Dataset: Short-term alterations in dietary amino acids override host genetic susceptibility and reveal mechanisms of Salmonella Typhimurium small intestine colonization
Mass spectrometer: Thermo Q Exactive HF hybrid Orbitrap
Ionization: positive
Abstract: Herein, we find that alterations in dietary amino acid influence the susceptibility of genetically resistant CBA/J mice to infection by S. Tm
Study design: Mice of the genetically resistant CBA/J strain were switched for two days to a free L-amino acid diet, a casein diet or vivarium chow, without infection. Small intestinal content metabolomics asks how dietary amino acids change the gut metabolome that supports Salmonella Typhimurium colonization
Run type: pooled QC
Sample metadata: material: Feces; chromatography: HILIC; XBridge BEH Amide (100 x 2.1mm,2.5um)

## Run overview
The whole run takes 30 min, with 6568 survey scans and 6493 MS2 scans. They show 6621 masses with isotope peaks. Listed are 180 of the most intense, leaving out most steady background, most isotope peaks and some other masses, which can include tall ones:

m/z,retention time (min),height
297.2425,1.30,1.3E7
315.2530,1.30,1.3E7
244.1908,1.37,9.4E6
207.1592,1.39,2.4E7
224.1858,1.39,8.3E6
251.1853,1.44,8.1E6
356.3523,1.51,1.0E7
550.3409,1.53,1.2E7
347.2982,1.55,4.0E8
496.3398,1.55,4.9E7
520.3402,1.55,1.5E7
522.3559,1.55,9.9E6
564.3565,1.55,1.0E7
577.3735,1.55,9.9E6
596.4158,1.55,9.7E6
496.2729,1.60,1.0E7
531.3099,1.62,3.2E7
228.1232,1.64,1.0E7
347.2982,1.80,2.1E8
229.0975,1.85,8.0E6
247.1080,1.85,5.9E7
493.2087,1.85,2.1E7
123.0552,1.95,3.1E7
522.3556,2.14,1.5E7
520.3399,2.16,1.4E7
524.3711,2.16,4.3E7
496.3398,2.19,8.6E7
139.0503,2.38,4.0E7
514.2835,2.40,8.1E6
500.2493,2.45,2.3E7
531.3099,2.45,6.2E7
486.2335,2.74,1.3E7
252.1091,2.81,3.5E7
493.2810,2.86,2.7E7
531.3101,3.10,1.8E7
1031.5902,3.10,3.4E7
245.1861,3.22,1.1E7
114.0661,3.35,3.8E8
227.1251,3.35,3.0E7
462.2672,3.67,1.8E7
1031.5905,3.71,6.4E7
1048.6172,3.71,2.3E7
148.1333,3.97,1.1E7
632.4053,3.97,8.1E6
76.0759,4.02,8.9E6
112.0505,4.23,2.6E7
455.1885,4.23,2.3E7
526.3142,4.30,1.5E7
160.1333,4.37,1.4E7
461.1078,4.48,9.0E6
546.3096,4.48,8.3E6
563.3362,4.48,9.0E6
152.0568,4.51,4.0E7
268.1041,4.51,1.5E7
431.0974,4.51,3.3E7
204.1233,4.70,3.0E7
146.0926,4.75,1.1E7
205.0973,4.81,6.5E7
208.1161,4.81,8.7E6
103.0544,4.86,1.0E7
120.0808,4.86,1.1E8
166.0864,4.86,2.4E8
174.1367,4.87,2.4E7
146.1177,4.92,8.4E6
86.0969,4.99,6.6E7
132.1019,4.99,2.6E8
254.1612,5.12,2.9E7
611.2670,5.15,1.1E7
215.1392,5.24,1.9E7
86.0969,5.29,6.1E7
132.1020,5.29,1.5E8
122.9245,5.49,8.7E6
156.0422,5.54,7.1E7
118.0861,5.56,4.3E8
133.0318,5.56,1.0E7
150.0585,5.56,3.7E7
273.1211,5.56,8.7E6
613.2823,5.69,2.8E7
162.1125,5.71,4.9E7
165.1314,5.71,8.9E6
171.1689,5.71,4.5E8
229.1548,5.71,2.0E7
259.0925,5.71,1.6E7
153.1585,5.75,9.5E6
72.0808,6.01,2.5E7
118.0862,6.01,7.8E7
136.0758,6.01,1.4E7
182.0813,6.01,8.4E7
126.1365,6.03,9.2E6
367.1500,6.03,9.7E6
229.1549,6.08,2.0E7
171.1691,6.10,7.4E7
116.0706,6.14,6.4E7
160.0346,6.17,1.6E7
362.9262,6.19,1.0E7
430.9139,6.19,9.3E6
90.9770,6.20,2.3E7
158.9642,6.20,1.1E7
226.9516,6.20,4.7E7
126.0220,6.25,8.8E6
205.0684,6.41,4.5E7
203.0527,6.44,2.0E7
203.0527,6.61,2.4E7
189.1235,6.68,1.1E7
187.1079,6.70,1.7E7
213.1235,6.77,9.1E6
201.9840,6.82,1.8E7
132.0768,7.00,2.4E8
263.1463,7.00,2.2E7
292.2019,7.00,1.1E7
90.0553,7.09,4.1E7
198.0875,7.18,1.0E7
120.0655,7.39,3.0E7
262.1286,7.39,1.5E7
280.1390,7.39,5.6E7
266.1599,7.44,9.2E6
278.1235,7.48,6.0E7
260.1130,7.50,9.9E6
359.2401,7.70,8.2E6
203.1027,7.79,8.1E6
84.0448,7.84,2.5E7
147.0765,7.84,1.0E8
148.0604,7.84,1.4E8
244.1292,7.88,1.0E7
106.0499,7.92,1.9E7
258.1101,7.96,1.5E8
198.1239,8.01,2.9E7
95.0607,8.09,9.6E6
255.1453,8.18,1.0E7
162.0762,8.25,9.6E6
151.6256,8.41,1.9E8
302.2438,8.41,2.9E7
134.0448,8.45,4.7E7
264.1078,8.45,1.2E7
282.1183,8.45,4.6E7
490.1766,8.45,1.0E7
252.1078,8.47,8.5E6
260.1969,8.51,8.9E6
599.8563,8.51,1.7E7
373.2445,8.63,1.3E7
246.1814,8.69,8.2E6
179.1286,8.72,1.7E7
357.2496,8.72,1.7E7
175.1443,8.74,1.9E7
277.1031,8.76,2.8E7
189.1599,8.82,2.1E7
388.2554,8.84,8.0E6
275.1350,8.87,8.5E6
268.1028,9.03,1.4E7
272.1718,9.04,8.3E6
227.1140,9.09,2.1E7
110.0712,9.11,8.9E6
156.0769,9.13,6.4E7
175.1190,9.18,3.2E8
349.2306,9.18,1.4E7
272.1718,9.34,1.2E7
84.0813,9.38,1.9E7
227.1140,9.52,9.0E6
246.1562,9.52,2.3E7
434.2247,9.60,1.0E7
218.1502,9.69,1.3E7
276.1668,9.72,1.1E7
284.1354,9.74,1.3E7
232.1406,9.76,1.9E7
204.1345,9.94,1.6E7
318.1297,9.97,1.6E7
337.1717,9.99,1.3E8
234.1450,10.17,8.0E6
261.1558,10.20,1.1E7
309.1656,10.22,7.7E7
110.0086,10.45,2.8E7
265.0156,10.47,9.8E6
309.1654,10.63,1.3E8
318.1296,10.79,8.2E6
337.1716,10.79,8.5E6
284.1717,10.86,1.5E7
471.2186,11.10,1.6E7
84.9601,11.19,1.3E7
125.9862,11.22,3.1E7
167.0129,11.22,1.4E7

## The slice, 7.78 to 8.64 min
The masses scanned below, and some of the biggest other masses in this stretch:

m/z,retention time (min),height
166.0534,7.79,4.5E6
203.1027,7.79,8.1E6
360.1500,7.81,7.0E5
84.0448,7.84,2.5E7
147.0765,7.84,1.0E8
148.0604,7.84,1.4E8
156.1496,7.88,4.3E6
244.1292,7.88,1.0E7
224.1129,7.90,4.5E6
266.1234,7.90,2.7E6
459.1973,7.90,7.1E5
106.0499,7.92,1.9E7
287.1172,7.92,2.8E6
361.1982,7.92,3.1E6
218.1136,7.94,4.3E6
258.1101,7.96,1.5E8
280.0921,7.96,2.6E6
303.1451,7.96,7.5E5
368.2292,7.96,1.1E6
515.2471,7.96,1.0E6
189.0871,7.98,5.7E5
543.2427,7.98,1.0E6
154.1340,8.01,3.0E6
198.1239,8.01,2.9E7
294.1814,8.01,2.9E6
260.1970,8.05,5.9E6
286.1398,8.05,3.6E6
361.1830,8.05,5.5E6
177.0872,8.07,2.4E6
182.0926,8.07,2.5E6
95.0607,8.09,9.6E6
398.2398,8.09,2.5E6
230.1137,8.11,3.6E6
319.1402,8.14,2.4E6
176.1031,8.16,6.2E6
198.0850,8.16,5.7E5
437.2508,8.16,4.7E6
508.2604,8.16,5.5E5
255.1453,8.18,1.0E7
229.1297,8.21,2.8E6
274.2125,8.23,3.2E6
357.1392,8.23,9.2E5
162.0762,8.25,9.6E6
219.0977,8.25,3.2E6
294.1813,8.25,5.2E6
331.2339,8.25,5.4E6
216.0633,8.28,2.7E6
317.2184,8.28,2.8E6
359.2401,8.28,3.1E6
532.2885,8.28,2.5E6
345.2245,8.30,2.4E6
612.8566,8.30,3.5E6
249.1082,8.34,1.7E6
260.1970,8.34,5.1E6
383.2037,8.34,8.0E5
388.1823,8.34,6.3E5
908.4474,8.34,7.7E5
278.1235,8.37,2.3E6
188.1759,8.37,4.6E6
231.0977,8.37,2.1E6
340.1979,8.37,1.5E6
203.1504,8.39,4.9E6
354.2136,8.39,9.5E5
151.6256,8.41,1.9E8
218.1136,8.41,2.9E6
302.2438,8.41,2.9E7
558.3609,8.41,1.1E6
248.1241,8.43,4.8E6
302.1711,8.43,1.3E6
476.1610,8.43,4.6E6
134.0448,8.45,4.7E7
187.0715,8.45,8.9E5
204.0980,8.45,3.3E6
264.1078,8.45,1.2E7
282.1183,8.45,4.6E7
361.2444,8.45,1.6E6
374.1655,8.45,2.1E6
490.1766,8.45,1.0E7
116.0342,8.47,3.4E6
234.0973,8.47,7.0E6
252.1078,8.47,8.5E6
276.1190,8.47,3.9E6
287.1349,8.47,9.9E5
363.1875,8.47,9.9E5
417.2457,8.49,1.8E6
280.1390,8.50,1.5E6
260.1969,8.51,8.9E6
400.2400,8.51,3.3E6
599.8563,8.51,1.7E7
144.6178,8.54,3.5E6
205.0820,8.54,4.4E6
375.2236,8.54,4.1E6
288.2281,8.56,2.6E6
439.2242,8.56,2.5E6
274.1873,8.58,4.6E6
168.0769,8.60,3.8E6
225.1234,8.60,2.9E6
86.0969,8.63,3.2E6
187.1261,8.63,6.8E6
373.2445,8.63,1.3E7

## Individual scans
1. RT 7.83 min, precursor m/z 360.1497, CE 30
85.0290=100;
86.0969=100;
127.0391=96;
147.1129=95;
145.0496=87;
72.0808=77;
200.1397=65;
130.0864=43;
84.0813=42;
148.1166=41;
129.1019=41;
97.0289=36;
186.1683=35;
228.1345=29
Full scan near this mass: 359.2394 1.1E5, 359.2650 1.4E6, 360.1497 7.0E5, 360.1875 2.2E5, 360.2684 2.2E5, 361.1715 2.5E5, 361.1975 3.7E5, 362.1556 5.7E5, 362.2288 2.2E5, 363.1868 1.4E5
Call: Composition C12H26NO11+; not identified further. A better scan would help confirm this. Confidence 0.95.
Peak assignments: 145.0496 C6H9O4+; 130.0864 C6H12NO2+; 127.0391 C6H7O3+; 97.0289 C5H5O2+; 86.0969 C5H12N+; 85.0290 C4H5O2+; 84.0813 C5H10N+; 72.0808 C4H10N+

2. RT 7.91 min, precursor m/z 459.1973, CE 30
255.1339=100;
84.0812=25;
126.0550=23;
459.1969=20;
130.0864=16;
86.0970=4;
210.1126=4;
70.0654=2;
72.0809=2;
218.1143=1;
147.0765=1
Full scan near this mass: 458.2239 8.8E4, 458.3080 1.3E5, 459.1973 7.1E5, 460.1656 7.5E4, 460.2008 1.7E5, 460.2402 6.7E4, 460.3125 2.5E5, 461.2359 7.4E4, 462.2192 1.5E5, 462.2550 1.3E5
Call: Candidate ion formulas, none certain: C20H31N2O10+ 0.89. Assuming C20H31N2O10+: peaks explained: 255.1339 C12H19N2O4+, 210.1126 C11H16NO3+, 130.0864 C6H12NO2+, 126.0550 C6H8NO2+, 86.0970 C5H12N+, 84.0812 C5H10N+. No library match.

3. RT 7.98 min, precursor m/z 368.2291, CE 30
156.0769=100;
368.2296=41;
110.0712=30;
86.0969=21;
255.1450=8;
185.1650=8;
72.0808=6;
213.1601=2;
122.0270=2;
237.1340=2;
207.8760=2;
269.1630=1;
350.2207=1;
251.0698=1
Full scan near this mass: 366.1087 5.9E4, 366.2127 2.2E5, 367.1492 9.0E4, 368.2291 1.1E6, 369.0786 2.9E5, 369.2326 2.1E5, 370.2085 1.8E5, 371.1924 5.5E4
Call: C17H30N5O4+; most likely C17H29N5O4 as [M+H]+. No structure assigned. Confidence 0.98.
Peak assignments: 368.2296 C17H30N5O4+ precursor; 255.1450 C11H19N4O3+ (C6H11NO lost); 185.1650 C10H21N2O+ (C7H9N3O3 lost); 156.0769 C6H10N3O2+; 110.0712 C5H8N3+; 86.0969 C5H12N+; 72.0808 C4H10N+

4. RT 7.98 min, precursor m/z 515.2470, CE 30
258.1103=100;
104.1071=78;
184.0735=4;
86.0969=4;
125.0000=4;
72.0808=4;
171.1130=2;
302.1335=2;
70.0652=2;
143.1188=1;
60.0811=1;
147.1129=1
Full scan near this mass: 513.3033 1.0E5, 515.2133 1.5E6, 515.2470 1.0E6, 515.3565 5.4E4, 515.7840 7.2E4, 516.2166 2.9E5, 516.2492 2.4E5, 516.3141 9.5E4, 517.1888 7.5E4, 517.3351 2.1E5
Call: Composition C21H35N6O9+; not identified further. A better scan would help confirm this. Confidence 0.97. The spectrum may be mixed.
Peak assignments: 258.1103 C12H18O6+•; 104.1071 C5H14NO+; 86.0969 C5H12N+

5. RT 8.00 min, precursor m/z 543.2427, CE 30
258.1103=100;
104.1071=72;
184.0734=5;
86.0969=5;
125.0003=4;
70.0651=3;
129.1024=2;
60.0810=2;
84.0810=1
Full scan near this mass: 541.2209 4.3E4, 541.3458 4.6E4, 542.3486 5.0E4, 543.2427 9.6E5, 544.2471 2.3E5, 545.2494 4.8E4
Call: Candidate ion formulas, none certain: C20H40N4O11P+ 0.71. Assuming C20H40N4O11P+: peaks explained: 258.1103 C8H21NO6P+, 184.0734 C5H15NO4P+, 104.1071 C5H14NO+, 86.0969 C5H12N+. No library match.

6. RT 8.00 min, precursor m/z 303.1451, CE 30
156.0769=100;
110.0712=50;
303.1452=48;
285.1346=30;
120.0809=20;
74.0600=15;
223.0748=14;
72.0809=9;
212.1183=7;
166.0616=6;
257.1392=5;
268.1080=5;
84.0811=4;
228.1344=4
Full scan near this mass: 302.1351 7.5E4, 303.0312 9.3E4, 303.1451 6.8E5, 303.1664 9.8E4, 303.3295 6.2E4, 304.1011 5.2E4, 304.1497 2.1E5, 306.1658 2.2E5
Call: Tentatively Phe-his, NC(Cc1ccccc1)C(=O)NC(Cc1cnc[nH]1)C(=O)O or a related isomer (C15H18N4O3, [M+H]+). Confidence 0.66.
Peak assignments: 303.1452 C15H19N4O3+ precursor; 285.1346 C15H17N4O2+ (H2O lost); 268.1080 C15H14N3O2+ (H2O + NH3 lost); 257.1392 C14H17N4O+ (CH2O2 lost); 212.1183 C13H14N3+ (C2H5NO3 lost); 166.0616 C7H8N3O2+ (C8H11NO lost); 156.0769 C6H10N3O2+ (C9H9NO lost); 120.0809 C8H10N+ (C7H9N3O3 lost); 110.0712 C5H8N3+ (C10H11NO3 lost); 84.0811 C5H10N+; 74.0600 C3H8NO+; 72.0809 C4H10N+

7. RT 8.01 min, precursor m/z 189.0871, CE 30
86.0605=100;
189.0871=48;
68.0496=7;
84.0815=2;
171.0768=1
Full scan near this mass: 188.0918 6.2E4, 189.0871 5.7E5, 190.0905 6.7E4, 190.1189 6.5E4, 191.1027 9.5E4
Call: C7H13N2O4+; most likely C7H12N2O4 as [M+H]+. No structure assigned. Confidence 0.79.
Peak assignments: 189.0871 C7H13N2O4+ precursor; 86.0605 C4H8NO+ (C3H5NO3 lost); 68.0496 C4H6N+ (C3H7NO4 lost)
Chance of each structure for C7H12N2O4 [M+H]+: O=C(O)CNC(=O)C1CC(O)CN1 (13%); glycyl-hydroxyproline, NCC(=O)N1CC(O)CC1C(=O)O (9%); other (78%)

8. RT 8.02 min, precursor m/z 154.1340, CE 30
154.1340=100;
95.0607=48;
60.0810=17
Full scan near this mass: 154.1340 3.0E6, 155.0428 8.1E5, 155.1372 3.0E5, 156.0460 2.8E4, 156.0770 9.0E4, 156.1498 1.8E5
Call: Composition C8H16N3+; not identified further. May be an in-source fragment. Confidence 1.00.
Peak assignments: 154.1340 C8H16N3+ precursor; 95.0607 C5H7N2+ (C3H9N lost); 60.0810 C3H10N+ (C5H6N2 lost)

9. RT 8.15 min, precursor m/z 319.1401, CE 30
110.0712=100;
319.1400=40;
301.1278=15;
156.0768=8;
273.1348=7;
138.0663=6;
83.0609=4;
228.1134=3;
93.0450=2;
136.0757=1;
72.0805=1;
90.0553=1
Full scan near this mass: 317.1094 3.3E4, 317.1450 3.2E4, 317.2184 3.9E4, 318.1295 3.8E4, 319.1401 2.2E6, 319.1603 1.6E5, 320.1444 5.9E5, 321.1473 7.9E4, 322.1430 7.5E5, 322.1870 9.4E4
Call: Tentatively histidyltyrosine, NC(Cc1cnc[nH]1)C(=O)NC(Cc1ccc(O)cc1)C(=O)O or a related isomer (C15H18N4O4, [M+H]+). Confidence 0.52. Likely class: Carboxylic acids and derivatives.
Peak assignments: 319.1400 C15H19N4O4+ precursor; 273.1348 C14H17N4O2+ (CH2O2 lost); 156.0768 C6H10N3O2+ (C9H9NO2 lost); 138.0663 C6H8N3O+ (C9H11NO3 lost); 110.0712 C5H8N3+
Chance of each structure for C15H18N4O4 [M+H]+: histidyltyrosine, NC(Cc1cnc[nH]1)C(=O)NC(Cc1ccc(O)cc1)C(=O)O (35%); other (65%)

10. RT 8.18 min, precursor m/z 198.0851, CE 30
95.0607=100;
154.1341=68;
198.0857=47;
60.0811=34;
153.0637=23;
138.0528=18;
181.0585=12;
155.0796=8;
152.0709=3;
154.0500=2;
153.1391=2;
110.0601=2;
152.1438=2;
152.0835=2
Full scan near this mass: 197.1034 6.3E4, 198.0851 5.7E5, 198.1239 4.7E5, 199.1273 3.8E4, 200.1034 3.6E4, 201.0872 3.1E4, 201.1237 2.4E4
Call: [M+Na]+ of C6H13N3O3, probably Citrulline, NC(=O)NCCCC(N)C(=O)O. Confidence 0.82. Likely class: Carboxylic acids and derivatives.
Peak assignments: 198.0857 C6H13N3NaO3+ precursor; 181.0585 C6H10N2NaO3+ (NH3 lost); 155.0796 C5H12N2NaO2+ (HNCO lost); 153.0637 C5H10N2NaO2+ (CH3NO lost); 138.0528 C5H9NNaO2+ (CH4N2O lost); 95.0607 C5H7N2+; 60.0811 C3H10N+ (C3H3N2NaO3 lost)
Chance of each structure for C6H13N3O3 [M+Na]+: Citrulline, NC(=O)NCCCC(N)C(=O)O (82%); other (18%)

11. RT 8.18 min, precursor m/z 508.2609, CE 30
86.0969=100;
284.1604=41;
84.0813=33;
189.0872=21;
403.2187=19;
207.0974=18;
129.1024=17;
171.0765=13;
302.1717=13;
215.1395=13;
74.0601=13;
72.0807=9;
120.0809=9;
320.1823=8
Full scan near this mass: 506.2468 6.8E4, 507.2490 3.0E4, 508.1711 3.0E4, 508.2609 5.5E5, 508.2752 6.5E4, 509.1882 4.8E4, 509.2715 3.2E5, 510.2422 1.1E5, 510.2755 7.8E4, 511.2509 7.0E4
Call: C20H38N5O10+; most likely C20H37N5O10 as [M+H]+. No structure assigned. Confidence 0.84.
Peak assignments: 403.2187 C17H31N4O7+ (C3H7NO3 lost); 320.1823 C13H26N3O6+ (C7H12N2O4 lost); 302.1717 C13H24N3O5+; 284.1604 C13H22N3O4+; 215.1395 C10H19N2O3+; 207.0974 C7H15N2O5+; 189.0872 C7H13N2O4+; 171.0765 C7H11N2O3+; 129.1024 C6H13N2O+; 120.0809 C8H10N+; 86.0969 C5H12N+; 84.0813 C5H10N+; 74.0601 C3H8NO+; 72.0807 C4H10N+

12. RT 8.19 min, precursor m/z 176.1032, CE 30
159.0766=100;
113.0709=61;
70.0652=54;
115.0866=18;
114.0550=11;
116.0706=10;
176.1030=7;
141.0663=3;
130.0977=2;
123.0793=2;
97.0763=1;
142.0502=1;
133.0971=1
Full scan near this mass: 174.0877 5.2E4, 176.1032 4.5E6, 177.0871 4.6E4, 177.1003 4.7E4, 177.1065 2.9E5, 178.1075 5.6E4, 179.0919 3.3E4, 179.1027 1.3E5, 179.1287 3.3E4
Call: Appears at about the same time as scan 10, and the two masses fit one molecule, C6H13N3O3, as [M+Na]+ there and [M+H]+ here. Putatively Citrulline (C6H13N3O3, [M+H]+): NC(=O)NCCCC(N)C(=O)O.
Peak assignments: 176.1030 C6H14N3O3+ precursor; 159.0766 C6H11N2O3+ (NH3 lost); 141.0663 C6H9N2O2+ (H2O + NH3 lost); 133.0971 C5H13N2O2+ (HNCO lost); 130.0977 C5H12N3O+ (CH2O2 lost); 116.0706 C5H10NO2+ (CH4N2O lost); 115.0866 C5H11N2O+ (CH3NO2 lost); 114.0550 C5H8NO2+ (CH6N2O lost); 113.0709 C5H9N2O+ (CH5NO2 lost); 97.0763 C5H9N2+ (CH5NO3 lost); 70.0652 C4H8N+ (C2H6N2O3 lost)

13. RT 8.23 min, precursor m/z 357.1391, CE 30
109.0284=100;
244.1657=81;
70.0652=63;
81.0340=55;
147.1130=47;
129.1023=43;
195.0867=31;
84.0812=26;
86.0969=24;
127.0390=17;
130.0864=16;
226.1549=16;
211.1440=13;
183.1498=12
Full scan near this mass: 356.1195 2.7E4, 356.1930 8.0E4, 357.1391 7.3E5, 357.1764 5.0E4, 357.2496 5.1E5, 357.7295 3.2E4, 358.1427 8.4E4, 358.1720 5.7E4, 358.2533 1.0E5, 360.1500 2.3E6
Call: Mass differences fit C6H10O5 to 195.0867. Fragments with one fitting formula: 147.1130 C6H15N2O2+, 130.0864 C6H12NO2+, 129.1023 C6H13N2O+, 127.0390 C6H7O3+, 109.0284 C6H5O2+, 86.0969 C5H12N+, 84.0812 C5H10N+, 81.0340 C5H5O+, 70.0652 C4H8N+. Commonly read as 86.0969 (leucine or isoleucine immonium), 84.0812 (lysine or pipecolate immonium), 70.0652 (proline immonium), though other structures fit. No confident formula. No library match.

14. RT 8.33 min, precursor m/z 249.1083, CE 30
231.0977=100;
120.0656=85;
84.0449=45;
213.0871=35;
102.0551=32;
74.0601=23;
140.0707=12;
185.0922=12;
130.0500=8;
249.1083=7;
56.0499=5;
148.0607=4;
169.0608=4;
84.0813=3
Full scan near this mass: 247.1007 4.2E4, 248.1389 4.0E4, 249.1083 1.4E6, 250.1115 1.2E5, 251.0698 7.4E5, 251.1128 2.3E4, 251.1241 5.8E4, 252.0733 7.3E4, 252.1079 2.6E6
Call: Glu-Thr, C9H16N2O6, [M+H]+, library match (level 2). SMILES CC(O)C(N=C(O)C(N)CCC(=O)O)C(=O)O.
Peak assignments: 249.1083 C9H17N2O6+ precursor; 231.0977 C9H15N2O5+ (H2O lost); 213.0871 C9H13N2O4+ (2 H2O lost); 185.0922 C8H13N2O3+ (CH2O2 + H2O lost); 169.0608 C7H9N2O3+; 140.0707 C7H10NO2+ (C2H7NO4 lost); 130.0500 C5H8NO3+ (C4H9NO3 lost); 120.0656 C4H10NO3+ (C5H7NO3 lost); 102.0551 C4H8NO2+ (C5H9NO4 lost); 84.0449 C4H6NO+ (C5H11NO5 lost); 74.0601 C3H8NO+ (C6H9NO5 lost); 56.0499 C3H6N+ (C6H11NO6 lost)

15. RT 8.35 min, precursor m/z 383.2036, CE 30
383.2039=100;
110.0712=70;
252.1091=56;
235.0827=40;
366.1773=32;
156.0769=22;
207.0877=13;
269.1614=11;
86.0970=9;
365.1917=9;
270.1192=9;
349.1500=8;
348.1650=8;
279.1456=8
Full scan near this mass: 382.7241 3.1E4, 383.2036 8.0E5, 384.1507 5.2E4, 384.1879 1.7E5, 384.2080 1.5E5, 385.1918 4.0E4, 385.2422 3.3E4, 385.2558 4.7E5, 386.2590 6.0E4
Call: Tentatively CC(C)CC(NC(=O)C(CC(N)=O)NC(=O)C(N)Cc1cnc[nH]1)C(=O)O or a related isomer (C16H26N6O5, [M+H]+). Confidence 0.51.
Peak assignments: 383.2039 C16H27N6O5+ precursor; 366.1773 C16H24N5O5+ (NH3 lost); 279.1456 C13H19N4O3+ (C3H8N2O2 lost); 270.1192 C10H16N5O4+ (C6H11NO lost); 269.1614 C12H21N4O3+ (C4H6N2O2 lost); 252.1091 C10H14N5O3+ (C6H13NO2 lost); 235.0827 C10H11N4O3+ (C6H16N2O2 lost); 207.0877 C9H11N4O2+ (C7H16N2O3 lost); 156.0769 C6H10N3O2+; 110.0712 C5H8N3+; 86.0970 C5H12N+

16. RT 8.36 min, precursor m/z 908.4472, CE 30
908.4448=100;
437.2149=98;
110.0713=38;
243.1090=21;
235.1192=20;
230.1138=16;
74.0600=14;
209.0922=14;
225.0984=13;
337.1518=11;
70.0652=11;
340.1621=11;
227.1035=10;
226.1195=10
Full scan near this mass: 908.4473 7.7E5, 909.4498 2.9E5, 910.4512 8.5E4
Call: Fragments with one fitting formula: 110.0713 C5H8N3+, 74.0600 C3H8NO+, 70.0652 C4H8N+. Commonly read as 110.0713 (histidine immonium), though other structures fit. No confident formula. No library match.

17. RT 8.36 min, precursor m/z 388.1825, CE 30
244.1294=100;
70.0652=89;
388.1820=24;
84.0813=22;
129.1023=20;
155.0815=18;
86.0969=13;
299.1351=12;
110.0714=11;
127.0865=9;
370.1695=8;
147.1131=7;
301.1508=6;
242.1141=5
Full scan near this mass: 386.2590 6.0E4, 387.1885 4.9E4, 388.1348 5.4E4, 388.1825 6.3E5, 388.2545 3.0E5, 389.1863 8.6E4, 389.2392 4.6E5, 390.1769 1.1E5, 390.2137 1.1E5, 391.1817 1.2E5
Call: Ion formula probably C15H26N5O7+. Another ion of the same compound would help confirm this. Confidence 0.81.
Peak assignments: 388.1820 C15H26N5O7+ precursor; 301.1508 C12H21N4O5+ (C3H5NO2 lost); 299.1351 C12H19N4O5+ (C3H7NO2 lost); 244.1294 C10H18N3O4+ (C5H8N2O3 lost); 242.1141 C10H16N3O4+ (C5H10N2O3 lost); 155.0815 C7H11N2O2+; 147.1131 C6H15N2O2+; 129.1023 C6H13N2O+; 127.0865 C6H11N2O+; 110.0714 C5H8N3+; 86.0969 C5H12N+; 84.0813 C5H10N+; 70.0652 C4H8N+

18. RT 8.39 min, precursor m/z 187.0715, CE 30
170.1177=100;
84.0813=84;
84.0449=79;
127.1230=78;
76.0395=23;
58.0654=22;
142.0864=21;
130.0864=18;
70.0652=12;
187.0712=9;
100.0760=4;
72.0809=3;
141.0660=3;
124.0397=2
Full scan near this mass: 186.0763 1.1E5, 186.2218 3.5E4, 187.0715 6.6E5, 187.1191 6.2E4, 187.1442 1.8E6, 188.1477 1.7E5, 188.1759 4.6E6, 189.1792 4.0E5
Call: Ion formula probably C7H11N2O4+. Confidence 0.59. Likely class: Carboxylic acids and derivatives. The spectrum may be mixed.
Peak assignments: 187.0712 C7H11N2O4+ precursor; 84.0813 C5H10N+ (C2HNO4 lost); 84.0449 C4H6NO+ (C3H5NO3 lost); 76.0395 C2H6NO2+ (C5H5NO2 lost); 70.0652 C4H8N+ (C3H3NO4 lost); 58.0654 C3H8N+ (C4H3NO4 lost)

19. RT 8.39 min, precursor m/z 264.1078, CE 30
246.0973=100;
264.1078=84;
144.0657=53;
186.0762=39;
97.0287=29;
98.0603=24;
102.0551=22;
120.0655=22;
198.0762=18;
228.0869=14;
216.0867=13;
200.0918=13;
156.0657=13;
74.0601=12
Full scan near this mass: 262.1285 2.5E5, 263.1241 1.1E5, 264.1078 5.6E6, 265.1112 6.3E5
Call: Composition C10H18NO7+; not identified further. Confidence 0.98.
Peak assignments: 264.1078 C10H18NO7+ precursor; 246.0973 C10H16NO6+ (H2O lost); 228.0869 C10H14NO5+ (2 H2O lost); 216.0867 C9H14NO5+ (CH4O2 lost); 200.0918 C9H14NO4+ (CH2O2 + H2O lost); 198.0762 C9H12NO4+; 186.0762 C8H12NO4+ (C2H6O3 lost); 156.0657 C7H10NO3+ (C3H8O4 lost); 144.0657 C6H10NO3+ (C4H8O4 lost); 120.0655 C4H10NO3+ (C6H8O4 lost); 102.0551 C4H8NO2+ (C6H10O5 lost); 98.0603 C5H8NO+ (C5H10O6 lost); 97.0287 C5H5O2+ (C5H13NO5 lost); 74.0601 C3H8NO+ (C7H10O6 lost)

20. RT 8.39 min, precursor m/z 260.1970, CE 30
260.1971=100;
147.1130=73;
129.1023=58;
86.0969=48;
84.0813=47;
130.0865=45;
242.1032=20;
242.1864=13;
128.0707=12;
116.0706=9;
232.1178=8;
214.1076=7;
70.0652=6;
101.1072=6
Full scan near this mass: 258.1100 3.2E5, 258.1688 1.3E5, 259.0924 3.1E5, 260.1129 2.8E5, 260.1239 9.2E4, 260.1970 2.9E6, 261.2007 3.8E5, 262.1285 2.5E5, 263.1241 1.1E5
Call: Composition C12H26N3O3+; not identified further. Confidence 1.00.
Peak assignments: 260.1971 C12H26N3O3+ precursor; 242.1864 C12H24N3O2+ (H2O lost); 147.1130 C6H15N2O2+ (C6H11NO lost); 130.0865 C6H12NO2+ (C6H14N2O lost); 129.1023 C6H13N2O+ (C6H13NO2 lost); 128.0707 C6H10NO2+ (C6H16N2O lost); 116.0706 C5H10NO2+ (C7H16N2O lost); 101.1072 C5H13N2+ (C7H13NO3 lost); 86.0969 C5H12N+ (C7H14N2O3 lost); 84.0813 C5H10N+ (C7H16N2O3 lost); 70.0652 C4H8N+ (C8H18N2O3 lost)

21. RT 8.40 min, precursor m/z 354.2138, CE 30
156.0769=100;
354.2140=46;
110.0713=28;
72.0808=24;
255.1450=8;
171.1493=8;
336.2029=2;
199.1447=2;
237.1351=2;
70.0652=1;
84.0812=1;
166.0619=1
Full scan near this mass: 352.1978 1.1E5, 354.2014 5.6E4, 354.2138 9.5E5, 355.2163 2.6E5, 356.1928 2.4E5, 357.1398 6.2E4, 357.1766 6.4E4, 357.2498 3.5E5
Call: Tentatively CC(C)C(N)C(=O)NC(C(=O)NC(Cc1cnc[nH]1)C(=O)O)C(C)C or a related isomer (C16H27N5O4, [M+H]+). Confidence 0.62. Likely class: Polypeptides.
Peak assignments: 354.2140 C16H28N5O4+ precursor; 255.1450 C11H19N4O3+ (C5H9NO lost); 171.1493 C9H19N2O+ (C7H9N3O3 lost); 156.0769 C6H10N3O2+ (C10H18N2O2 lost); 110.0713 C5H8N3+; 72.0808 C4H10N+

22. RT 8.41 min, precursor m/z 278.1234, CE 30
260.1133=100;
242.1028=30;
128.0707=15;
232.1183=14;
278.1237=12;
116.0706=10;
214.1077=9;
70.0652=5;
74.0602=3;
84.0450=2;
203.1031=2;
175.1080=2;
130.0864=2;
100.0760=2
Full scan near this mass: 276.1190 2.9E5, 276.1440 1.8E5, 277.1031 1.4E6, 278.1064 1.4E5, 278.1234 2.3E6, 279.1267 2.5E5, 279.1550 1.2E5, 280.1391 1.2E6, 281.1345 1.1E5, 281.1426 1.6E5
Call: C11H20NO7+; most likely C11H19NO7 as [M+H]+. No structure assigned. Confidence 0.99.
Peak assignments: 278.1237 C11H20NO7+ precursor; 260.1133 C11H18NO6+ (H2O lost); 242.1028 C11H16NO5+ (2 H2O lost); 232.1183 C10H18NO5+ (CH2O2 lost); 214.1077 C10H16NO4+ (CH2O2 + H2O lost); 128.0707 C6H10NO2+ (C5H10O5 lost); 116.0706 C5H10NO2+ (C6H10O5 lost); 70.0652 C4H8N+
Chance of each structure for C11H19NO7 [M+H]+: N-(1-Deoxy-1-fructosyl)proline, O=C(O)C1CCCN1CC1(O)OC(CO)C(O)C1O (14%); O=C(O)C1CCCN1CC1(O)OCC(O)C(O)C1O (14%); O=C(OCC1OC(O)C(O)C(O)C1O)C1CCCN1 (4%); O=CC(O)C(O)C(O)C(O)CN1CCCC1C(=O)O (in silico) (4%); other (64%)

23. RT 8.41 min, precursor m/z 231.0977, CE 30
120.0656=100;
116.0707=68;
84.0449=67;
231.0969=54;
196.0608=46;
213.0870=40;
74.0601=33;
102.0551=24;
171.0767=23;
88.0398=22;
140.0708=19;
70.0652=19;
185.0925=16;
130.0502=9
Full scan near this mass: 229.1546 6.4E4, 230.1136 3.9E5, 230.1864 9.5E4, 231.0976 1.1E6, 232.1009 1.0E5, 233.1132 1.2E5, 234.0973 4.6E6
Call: Appears at about the same time as scan 14, and together they fit one molecule, C9H16N2O6, as [M+H]+ there and [M+H-H2O]+ here. The ion is then C9H15N2O5+.
Peak assignments: 231.0969 C9H15N2O5+ precursor; 213.0870 C9H13N2O4+ (H2O lost); 185.0925 C8H13N2O3+ (CH2O2 lost); 140.0708 C7H10NO2+ (C2H5NO3 lost); 130.0502 C5H8NO3+ (C4H7NO2 lost); 120.0656 C4H10NO3+ (C5H5NO2 lost); 102.0551 C4H8NO2+ (C5H7NO3 lost); 84.0449 C4H6NO+ (C5H9NO4 lost); 74.0601 C3H8NO+ (C6H7NO4 lost)

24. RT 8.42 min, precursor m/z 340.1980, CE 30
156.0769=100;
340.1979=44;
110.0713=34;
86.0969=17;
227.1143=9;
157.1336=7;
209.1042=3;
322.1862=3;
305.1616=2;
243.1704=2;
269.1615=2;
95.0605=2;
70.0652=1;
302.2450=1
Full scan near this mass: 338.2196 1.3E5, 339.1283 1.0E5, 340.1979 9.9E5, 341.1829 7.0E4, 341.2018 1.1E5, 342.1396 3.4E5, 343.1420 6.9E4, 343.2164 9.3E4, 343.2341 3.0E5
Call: C15H26N5O4+; most likely C15H25N5O4 as [M+H]+. No structure assigned. Confidence 0.97.
Peak assignments: 340.1979 C15H26N5O4+ precursor; 227.1143 C9H15N4O3+ (C6H11NO lost); 157.1336 C8H17N2O+ (C7H9N3O3 lost); 156.0769 C6H10N3O2+ (C9H16N2O2 lost); 110.0713 C5H8N3+; 86.0969 C5H12N+
Chance of each structure for C15H25N5O4 [M+H]+: CCC(C)C(NC(=O)C(C)N)C(=O)NC(Cc1cnc[nH]1)C(=O)O (46%); CC(C)CC(NC(=O)C(C)N)C(=O)NC(Cc1cnc[nH]1)C(=O)O (5%); other (49%)

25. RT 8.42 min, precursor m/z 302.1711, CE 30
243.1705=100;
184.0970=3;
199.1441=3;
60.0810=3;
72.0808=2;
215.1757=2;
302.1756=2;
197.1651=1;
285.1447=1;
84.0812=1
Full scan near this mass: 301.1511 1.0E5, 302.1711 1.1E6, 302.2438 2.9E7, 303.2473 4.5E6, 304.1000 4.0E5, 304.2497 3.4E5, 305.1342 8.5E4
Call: Ion formula probably C13H24N3O5+. Confidence 0.73. The spectrum may be mixed.
Peak assignments: 243.1705 C12H23N2O3+ (CHNO2 lost)

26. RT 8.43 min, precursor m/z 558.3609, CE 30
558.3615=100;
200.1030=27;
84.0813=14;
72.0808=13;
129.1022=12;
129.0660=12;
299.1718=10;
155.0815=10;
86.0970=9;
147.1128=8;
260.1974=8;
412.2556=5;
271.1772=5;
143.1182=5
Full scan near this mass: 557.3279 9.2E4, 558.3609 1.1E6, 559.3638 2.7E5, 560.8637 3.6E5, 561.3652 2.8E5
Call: Tentatively CC(C)CC(NC(=O)C(N)CCC(N)=O)C(=O)NC(C)C(=O)NC(C(=O)NC(CCCCN)C(=O)O)C(C)C or a related isomer (C25H47N7O7, [M+H]+). Confidence 0.52.
Peak assignments: 558.3615 C25H48N7O7+ precursor; 412.2556 C19H34N5O5+ (C6H14N2O2 lost); 299.1718 C13H23N4O4+; 271.1772 C12H23N4O3+; 260.1974 C12H26N3O3+; 200.1030 C8H14N3O3+; 155.0815 C7H11N2O2+; 147.1128 C6H15N2O2+; 143.1182 C7H15N2O+; 129.1022 C6H13N2O+; 129.0660 C5H9N2O2+; 86.0970 C5H12N+; 84.0813 C5H10N+; 72.0808 C4H10N+

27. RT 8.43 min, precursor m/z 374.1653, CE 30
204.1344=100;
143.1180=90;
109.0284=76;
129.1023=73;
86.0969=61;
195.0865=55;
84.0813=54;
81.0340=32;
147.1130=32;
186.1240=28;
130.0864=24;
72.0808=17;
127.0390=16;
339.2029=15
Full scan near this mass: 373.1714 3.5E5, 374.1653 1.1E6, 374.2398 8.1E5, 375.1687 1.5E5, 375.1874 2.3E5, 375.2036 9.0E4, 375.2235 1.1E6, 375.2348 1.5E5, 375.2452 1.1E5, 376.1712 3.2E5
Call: Composition C13H28NO11+; not identified further. A better scan would help confirm this.

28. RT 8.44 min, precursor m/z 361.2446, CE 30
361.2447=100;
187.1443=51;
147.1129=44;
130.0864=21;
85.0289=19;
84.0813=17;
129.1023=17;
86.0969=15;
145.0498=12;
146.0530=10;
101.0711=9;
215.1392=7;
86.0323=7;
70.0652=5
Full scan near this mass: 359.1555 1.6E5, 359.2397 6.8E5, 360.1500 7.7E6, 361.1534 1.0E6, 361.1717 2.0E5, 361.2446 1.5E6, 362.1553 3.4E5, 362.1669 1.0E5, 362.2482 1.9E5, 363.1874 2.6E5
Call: C16H33N4O5+; most likely C16H32N4O5 as [M+H]+. No structure assigned. Confidence 0.96.
Peak assignments: 361.2447 C16H33N4O5+ precursor; 215.1392 C10H19N2O3+ (C6H14N2O2 lost); 187.1443 C9H19N2O2+ (C7H14N2O3 lost); 147.1129 C6H15N2O2+; 145.0498 C6H9O4+; 130.0864 C6H12NO2+; 129.1023 C6H13N2O+; 101.0711 C4H9N2O+; 86.0969 C5H12N+; 85.0289 C4H5O2+; 84.0813 C5H10N+; 70.0652 C4H8N+
Chance of each structure for C16H32N4O5 [M+H]+: threonylisoleucyllysine, CCC(C)C(NC(=O)C(N)C(C)O)C(=O)NC(CCCCN)C(=O)O (18%); threonylleucyllysine, CC(C)CC(NC(=O)C(N)C(C)O)C(=O)NC(CCCCN)C(=O)O (5%); other (77%)

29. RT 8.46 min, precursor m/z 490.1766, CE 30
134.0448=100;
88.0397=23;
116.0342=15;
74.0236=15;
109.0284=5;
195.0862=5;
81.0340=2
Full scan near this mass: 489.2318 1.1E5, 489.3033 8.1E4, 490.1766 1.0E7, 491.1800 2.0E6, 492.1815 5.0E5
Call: Fragments with one fitting formula: 116.0342 C4H6NO3+, 109.0284 C6H5O2+, 88.0397 C3H6NO2+, 74.0236 C2H4NO2+. Candidate ion formulas, none certain: C30H24N3O4+ 0.14; C21H34NO8P2+ 0.08. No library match.

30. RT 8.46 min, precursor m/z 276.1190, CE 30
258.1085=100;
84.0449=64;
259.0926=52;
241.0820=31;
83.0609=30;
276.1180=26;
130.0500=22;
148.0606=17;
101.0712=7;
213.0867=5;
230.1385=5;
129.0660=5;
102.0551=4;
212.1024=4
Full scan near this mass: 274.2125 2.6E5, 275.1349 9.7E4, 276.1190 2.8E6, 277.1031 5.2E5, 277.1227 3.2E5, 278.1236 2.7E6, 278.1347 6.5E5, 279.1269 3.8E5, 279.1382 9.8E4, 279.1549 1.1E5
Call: Tentatively Gln-Glu, NC(=O)CCC(N)C(=O)NC(CCC(=O)O)C(=O)O or a related isomer (C10H17N3O6, [M+H]+). Confidence 0.54. Likely class: Carboxylic acids and derivatives.
Peak assignments: 276.1180 C10H18N3O6+ precursor; 259.0926 C10H15N2O6+ (NH3 lost); 258.1085 C10H16N3O5+ (H2O lost); 241.0820 C10H13N2O5+ (H2O + NH3 lost); 213.0867 C9H13N2O4+ (CH5NO2 lost); 212.1024 C9H14N3O3+ (CH2O2 + H2O lost); 148.0606 C5H10NO4+ (C5H8N2O2 lost); 130.0500 C5H8NO3+ (C5H10N2O3 lost); 129.0660 C5H9N2O2+ (C5H9NO4 lost); 102.0551 C4H8NO2+ (C6H10N2O4 lost); 101.0712 C4H9N2O+ (C6H9NO5 lost); 84.0449 C4H6NO+ (C6H12N2O5 lost); 83.0609 C4H7N2+ (C6H11NO6 lost)

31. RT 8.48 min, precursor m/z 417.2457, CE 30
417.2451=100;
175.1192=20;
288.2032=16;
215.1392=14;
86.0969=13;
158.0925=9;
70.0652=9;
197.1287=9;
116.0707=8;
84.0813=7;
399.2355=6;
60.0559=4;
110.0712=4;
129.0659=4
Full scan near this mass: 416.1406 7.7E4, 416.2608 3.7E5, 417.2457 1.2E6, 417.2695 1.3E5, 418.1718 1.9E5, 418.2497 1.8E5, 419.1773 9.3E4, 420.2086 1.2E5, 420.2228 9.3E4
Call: Tentatively isoleucylglutamylarginine, CCC(C)C(N)C(=O)NC(CCC(=O)O)C(=O)NC(CCCN=C(N)N)C(=O)O or a related isomer (C17H32N6O6, [M+H]+). Confidence 0.52. Likely class: Polypeptides.
Peak assignments: 417.2451 C17H33N6O6+ precursor; 399.2355 C17H31N6O5+ (H2O lost); 288.2032 C12H26N5O3+ (C5H7NO3 lost); 215.1392 C10H19N2O3+; 197.1287 C10H17N2O2+; 175.1192 C6H15N4O2+; 158.0925 C6H12N3O2+; 129.0659 C5H9N2O2+; 116.0707 C5H10NO2+; 110.0712 C5H8N3+; 86.0969 C5H12N+; 84.0813 C5H10N+; 70.0652 C4H8N+

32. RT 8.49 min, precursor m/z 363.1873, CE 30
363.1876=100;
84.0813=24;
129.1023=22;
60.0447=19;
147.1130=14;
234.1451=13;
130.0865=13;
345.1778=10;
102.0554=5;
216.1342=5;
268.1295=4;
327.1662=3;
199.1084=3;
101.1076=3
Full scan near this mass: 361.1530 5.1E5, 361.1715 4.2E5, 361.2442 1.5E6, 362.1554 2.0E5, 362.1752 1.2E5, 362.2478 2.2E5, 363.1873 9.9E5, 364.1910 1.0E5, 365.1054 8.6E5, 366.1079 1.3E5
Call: C14H27N4O7+; most likely C14H26N4O7 as [M+H]+. No structure assigned. Confidence 0.97.
Peak assignments: 363.1876 C14H27N4O7+ precursor; 345.1778 C14H25N4O6+ (H2O lost); 327.1662 C14H23N4O5+ (2 H2O lost); 268.1295 C12H18N3O4+; 234.1451 C9H20N3O4+ (C5H7NO3 lost); 216.1342 C9H18N3O3+ (C5H9NO4 lost); 199.1084 C9H15N2O3+ (C5H12N2O4 lost); 147.1130 C6H15N2O2+; 130.0865 C6H12NO2+; 129.1023 C6H13N2O+; 102.0554 C4H8NO2+; 101.1076 C5H13N2+; 84.0813 C5H10N+; 60.0447 C2H6NO+

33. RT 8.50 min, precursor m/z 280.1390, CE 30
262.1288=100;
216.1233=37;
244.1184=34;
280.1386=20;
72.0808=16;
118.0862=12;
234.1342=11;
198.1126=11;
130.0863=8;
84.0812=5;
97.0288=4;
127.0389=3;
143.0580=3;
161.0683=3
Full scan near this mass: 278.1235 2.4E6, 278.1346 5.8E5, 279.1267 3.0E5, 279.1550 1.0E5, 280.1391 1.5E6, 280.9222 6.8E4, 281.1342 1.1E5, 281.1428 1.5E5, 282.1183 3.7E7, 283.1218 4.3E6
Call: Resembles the [M+H]+ spectrum of a known compound (CC(C)CC(NC(C=O)C(O)C(O)C(O)CO)C(=O)O, m/z 294.1547); the precursor differs by -CH2. So [M+H]+ of C11H21NO7. Probably one CH2 fewer (demethylated form or lower homolog); the site is not known. Treat the relationship as a lead only.
Peak assignments: 280.1386 C11H22NO7+ precursor; 262.1288 C11H20NO6+ (H2O lost); 244.1184 C11H18NO5+ (2 H2O lost); 234.1342 C10H20NO5+ (CH2O2 lost); 216.1233 C10H18NO4+ (CH2O2 + H2O lost); 198.1126 C10H16NO3+; 127.0389 C6H7O3+; 118.0862 C5H12NO2+ (C6H10O5 lost); 97.0288 C5H5O2+; 72.0808 C4H10N+

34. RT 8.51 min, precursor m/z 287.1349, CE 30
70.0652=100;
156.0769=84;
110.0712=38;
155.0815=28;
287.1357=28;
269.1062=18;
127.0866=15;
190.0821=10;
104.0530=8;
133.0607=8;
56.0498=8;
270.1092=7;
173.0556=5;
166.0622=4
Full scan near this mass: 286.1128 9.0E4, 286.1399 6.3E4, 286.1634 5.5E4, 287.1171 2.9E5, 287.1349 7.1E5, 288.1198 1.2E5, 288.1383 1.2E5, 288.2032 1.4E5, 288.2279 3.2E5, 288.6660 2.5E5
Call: Ion formula probably C11H19N4O5+. Confidence 0.78.
Peak assignments: 287.1357 C11H19N4O5+ precursor; 190.0821 C6H12N3O4+ (C5H7NO lost); 173.0556 C6H9N2O4+ (C5H10N2O lost); 166.0622 C7H8N3O2+ (C4H11NO3 lost); 156.0769 C6H10N3O2+ (C5H9NO3 lost); 155.0815 C7H11N2O2+ (C4H8N2O3 lost); 133.0607 C4H9N2O3+ (C7H10N2O2 lost); 127.0866 C6H11N2O+ (C5H8N2O4 lost); 110.0712 C5H8N3+ (C6H11NO5 lost); 70.0652 C4H8N+; 56.0498 C3H6N+
Chance of each structure for C11H18N4O5 [M+H]+: NCC(=O)N1CCCC1C(=O)NCC(=O)NCC(=O)O (8%); NCC(=O)NCC(=O)N1CCCC1C(=O)NCC(=O)O (8%); Pro-Gly-Asn, NC(=O)CC(NC(=O)CNC(=O)C1CCCN1)C(=O)O (5%); O=C(O)CNC(=O)CNC(=O)CNC(=O)C1CCCN1 (in silico) (4%); other (75%)

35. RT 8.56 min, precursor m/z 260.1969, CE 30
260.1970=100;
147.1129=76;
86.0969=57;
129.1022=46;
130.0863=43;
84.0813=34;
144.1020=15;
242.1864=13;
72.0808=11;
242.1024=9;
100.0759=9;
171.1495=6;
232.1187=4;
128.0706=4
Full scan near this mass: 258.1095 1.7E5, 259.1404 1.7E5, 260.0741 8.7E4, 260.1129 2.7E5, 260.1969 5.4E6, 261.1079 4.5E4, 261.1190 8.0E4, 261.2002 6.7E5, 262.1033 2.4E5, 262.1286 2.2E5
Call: Composition C12H26N3O3+; not identified further. May be an in-source fragment. Confidence 1.00.
Peak assignments: 260.1970 C12H26N3O3+ precursor; 242.1864 C12H24N3O2+ (H2O lost); 171.1495 C9H19N2O+ (C3H7NO2 lost); 147.1129 C6H15N2O2+ (C6H11NO lost); 144.1020 C7H14NO2+ (C5H12N2O lost); 130.0863 C6H12NO2+ (C6H14N2O lost); 129.1022 C6H13N2O+ (C6H13NO2 lost); 128.0706 C6H10NO2+ (C6H16N2O lost); 100.0759 C5H10NO+ (C7H16N2O2 lost); 86.0969 C5H12N+ (C7H14N2O3 lost); 84.0813 C5H10N+ (C7H16N2O3 lost); 72.0808 C4H10N+ (C8H16N2O3 lost)

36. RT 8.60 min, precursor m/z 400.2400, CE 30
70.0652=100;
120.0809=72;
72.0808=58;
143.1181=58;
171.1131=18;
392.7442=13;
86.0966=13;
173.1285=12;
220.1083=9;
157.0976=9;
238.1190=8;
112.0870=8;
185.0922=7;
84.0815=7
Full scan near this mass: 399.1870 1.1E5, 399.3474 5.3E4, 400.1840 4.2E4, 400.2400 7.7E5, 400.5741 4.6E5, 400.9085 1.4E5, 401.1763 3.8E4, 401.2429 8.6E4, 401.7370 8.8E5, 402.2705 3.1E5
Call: Likely multiply charged ion. Another ion of the same compound would help confirm this. Confidence 0.90.

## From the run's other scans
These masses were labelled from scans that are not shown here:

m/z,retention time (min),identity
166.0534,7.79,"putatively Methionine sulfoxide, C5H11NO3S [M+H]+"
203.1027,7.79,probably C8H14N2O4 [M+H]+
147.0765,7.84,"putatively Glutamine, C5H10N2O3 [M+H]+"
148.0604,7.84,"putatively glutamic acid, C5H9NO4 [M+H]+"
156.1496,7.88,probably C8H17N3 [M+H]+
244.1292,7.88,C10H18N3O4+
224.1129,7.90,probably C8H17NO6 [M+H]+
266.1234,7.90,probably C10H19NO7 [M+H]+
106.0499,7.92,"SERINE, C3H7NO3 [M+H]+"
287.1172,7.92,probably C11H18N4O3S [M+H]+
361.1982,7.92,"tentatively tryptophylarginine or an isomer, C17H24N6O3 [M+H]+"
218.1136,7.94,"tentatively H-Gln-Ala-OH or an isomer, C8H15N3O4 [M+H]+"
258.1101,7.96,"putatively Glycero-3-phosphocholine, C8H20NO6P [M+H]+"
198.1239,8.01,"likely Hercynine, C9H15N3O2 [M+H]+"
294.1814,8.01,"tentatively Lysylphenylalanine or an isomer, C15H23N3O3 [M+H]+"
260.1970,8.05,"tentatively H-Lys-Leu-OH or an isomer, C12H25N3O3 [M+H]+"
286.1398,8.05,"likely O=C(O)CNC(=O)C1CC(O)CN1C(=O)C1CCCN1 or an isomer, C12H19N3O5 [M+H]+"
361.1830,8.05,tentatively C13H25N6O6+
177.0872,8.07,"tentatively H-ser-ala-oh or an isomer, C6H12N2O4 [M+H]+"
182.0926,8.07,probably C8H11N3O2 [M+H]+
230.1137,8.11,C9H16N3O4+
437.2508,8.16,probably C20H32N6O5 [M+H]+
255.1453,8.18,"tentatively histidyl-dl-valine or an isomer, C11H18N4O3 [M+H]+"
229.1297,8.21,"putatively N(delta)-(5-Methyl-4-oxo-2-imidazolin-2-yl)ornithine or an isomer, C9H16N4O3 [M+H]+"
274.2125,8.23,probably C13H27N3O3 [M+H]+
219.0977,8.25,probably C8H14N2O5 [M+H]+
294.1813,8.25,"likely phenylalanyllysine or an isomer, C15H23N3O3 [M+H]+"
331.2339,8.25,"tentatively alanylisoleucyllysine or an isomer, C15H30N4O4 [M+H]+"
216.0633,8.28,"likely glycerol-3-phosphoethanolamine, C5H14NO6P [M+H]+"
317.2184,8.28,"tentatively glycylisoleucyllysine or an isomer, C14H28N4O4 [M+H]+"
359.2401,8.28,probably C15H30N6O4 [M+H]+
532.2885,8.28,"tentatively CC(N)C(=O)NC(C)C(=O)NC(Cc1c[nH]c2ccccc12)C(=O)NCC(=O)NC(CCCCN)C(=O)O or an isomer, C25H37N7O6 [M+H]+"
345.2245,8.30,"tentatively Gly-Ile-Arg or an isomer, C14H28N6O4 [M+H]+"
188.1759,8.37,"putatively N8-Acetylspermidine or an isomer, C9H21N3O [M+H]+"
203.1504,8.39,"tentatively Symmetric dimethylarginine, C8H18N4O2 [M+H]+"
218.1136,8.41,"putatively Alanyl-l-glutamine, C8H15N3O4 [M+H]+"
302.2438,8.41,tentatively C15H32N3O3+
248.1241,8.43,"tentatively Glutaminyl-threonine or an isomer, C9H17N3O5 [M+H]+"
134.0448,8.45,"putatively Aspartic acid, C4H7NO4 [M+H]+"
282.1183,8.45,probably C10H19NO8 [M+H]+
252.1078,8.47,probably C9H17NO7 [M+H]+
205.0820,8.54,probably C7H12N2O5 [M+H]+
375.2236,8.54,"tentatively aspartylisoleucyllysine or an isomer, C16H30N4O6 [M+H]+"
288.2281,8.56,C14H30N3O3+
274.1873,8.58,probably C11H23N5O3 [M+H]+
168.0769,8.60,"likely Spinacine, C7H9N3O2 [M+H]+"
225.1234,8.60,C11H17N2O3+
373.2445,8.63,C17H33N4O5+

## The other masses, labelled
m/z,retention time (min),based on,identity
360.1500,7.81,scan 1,probably C12H26NO11+
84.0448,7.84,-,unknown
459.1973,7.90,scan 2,unknown
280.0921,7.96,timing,probably [M+Na]+ of the molecule that gives 258.1101 (putatively Glycero-3-phosphocholine)
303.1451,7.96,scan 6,"tentatively Phe-his or an isomer, C15H18N4O3 [M+H]+"
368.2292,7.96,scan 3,probably C17H29N5O4 [M+H]+
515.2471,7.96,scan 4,probably C21H35N6O9+ (the spectrum may be mixed)
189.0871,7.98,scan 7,probably C7H12N2O4 [M+H]+
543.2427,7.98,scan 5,unknown
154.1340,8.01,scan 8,C8H16N3+
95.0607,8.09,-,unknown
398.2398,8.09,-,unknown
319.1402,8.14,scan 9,"tentatively histidyltyrosine or an isomer, C15H18N4O4 [M+H]+"
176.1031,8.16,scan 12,"putatively Citrulline, C6H13N3O3 [M+H]+"
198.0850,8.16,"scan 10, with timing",probably [M+Na]+ of the molecule that gives 176.1031 (putatively Citrulline)
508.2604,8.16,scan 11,probably C20H37N5O10 [M+H]+
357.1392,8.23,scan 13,unknown
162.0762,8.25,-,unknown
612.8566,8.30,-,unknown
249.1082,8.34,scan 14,"putatively Glu-Thr, C9H16N2O6 [M+H]+"
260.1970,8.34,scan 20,C12H26N3O3+
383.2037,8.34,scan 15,"tentatively CC(C)CC(NC(=O)C(CC(N)=O)NC(=O)C(N)Cc1cnc[nH]1)C(=O)O or an isomer, C16H26N6O5 [M+H]+"
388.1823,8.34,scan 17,tentatively C15H26N5O7+
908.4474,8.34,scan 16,unknown
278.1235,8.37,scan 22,probably C11H19NO7 [M+H]+
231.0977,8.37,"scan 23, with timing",probably [M+H-H2O]+ of the molecule that gives 249.1082 (putatively Glu-Thr)
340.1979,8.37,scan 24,probably C15H25N5O4 [M+H]+
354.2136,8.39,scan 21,"tentatively CC(C)C(N)C(=O)NC(C(=O)NC(Cc1cnc[nH]1)C(=O)O)C(C)C or an isomer, C16H27N5O4 [M+H]+"
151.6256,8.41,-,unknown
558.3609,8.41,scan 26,"tentatively CC(C)CC(NC(=O)C(N)CCC(N)=O)C(=O)NC(C)C(=O)NC(C(=O)NC(CCCCN)C(=O)O)C(C)C or an isomer, C25H47N7O7 [M+H]+"
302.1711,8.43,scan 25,tentatively C13H24N3O5+ (the spectrum may be mixed)
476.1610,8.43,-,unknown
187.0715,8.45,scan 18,tentatively C7H11N2O4+ (the spectrum may be mixed)
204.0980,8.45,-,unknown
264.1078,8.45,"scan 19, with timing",probably [M+H-H2O]+ of the molecule that gives 282.1183 (C10H19NO8)
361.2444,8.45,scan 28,probably C16H32N4O5 [M+H]+
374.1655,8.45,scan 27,probably C13H28NO11+
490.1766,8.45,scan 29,unknown
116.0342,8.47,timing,probably [M+H-H2O]+ of the molecule that gives 134.0448 (putatively Aspartic acid)
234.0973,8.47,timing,probably [M+H-H2O]+ of the molecule that gives 252.1078 (C9H17NO7)
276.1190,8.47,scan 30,"tentatively Gln-Glu or an isomer, C10H17N3O6 [M+H]+"
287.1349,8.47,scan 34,tentatively C11H19N4O5+
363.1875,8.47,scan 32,probably C14H26N4O7 [M+H]+
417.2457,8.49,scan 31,"tentatively isoleucylglutamylarginine or an isomer, C17H32N6O6 [M+H]+"
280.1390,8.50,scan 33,probably C11H21NO7 [M+H]+
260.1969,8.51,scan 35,C12H26N3O3+
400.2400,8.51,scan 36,probably a multiply charged ion
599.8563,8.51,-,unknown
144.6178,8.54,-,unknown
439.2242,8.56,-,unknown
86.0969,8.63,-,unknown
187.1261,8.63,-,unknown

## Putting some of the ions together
- At 7.96 min, 2 masses probably come from one molecule, putatively Glycero-3-phosphocholine (C8H20NO6P): 258.1101 [M+H]+ and 280.0921 [M+Na]+.
- At 8.16 min, 2 masses probably come from one molecule, putatively Citrulline (C6H13N3O3): 176.1031 [M+H]+ and 198.0850 [M+Na]+.
- At 8.34 min, 2 masses probably come from one molecule, putatively Glu-Thr (C9H16N2O6): 249.1082 [M+H]+ and 231.0977 [M+H-H2O]+.
- At 8.45 min, 2 masses probably come from one molecule, putatively Aspartic acid (C4H7NO4): 134.0448 [M+H]+ and 116.0342 [M+H-H2O]+.
- At 8.45 min, 2 masses probably come from one molecule, C10H19NO8: 282.1183 [M+H]+ and 264.1078 [M+H-H2O]+.
- At 8.47 min, 2 masses probably come from one molecule, C9H17NO7: 252.1078 [M+H]+ and 234.0973 [M+H-H2O]+.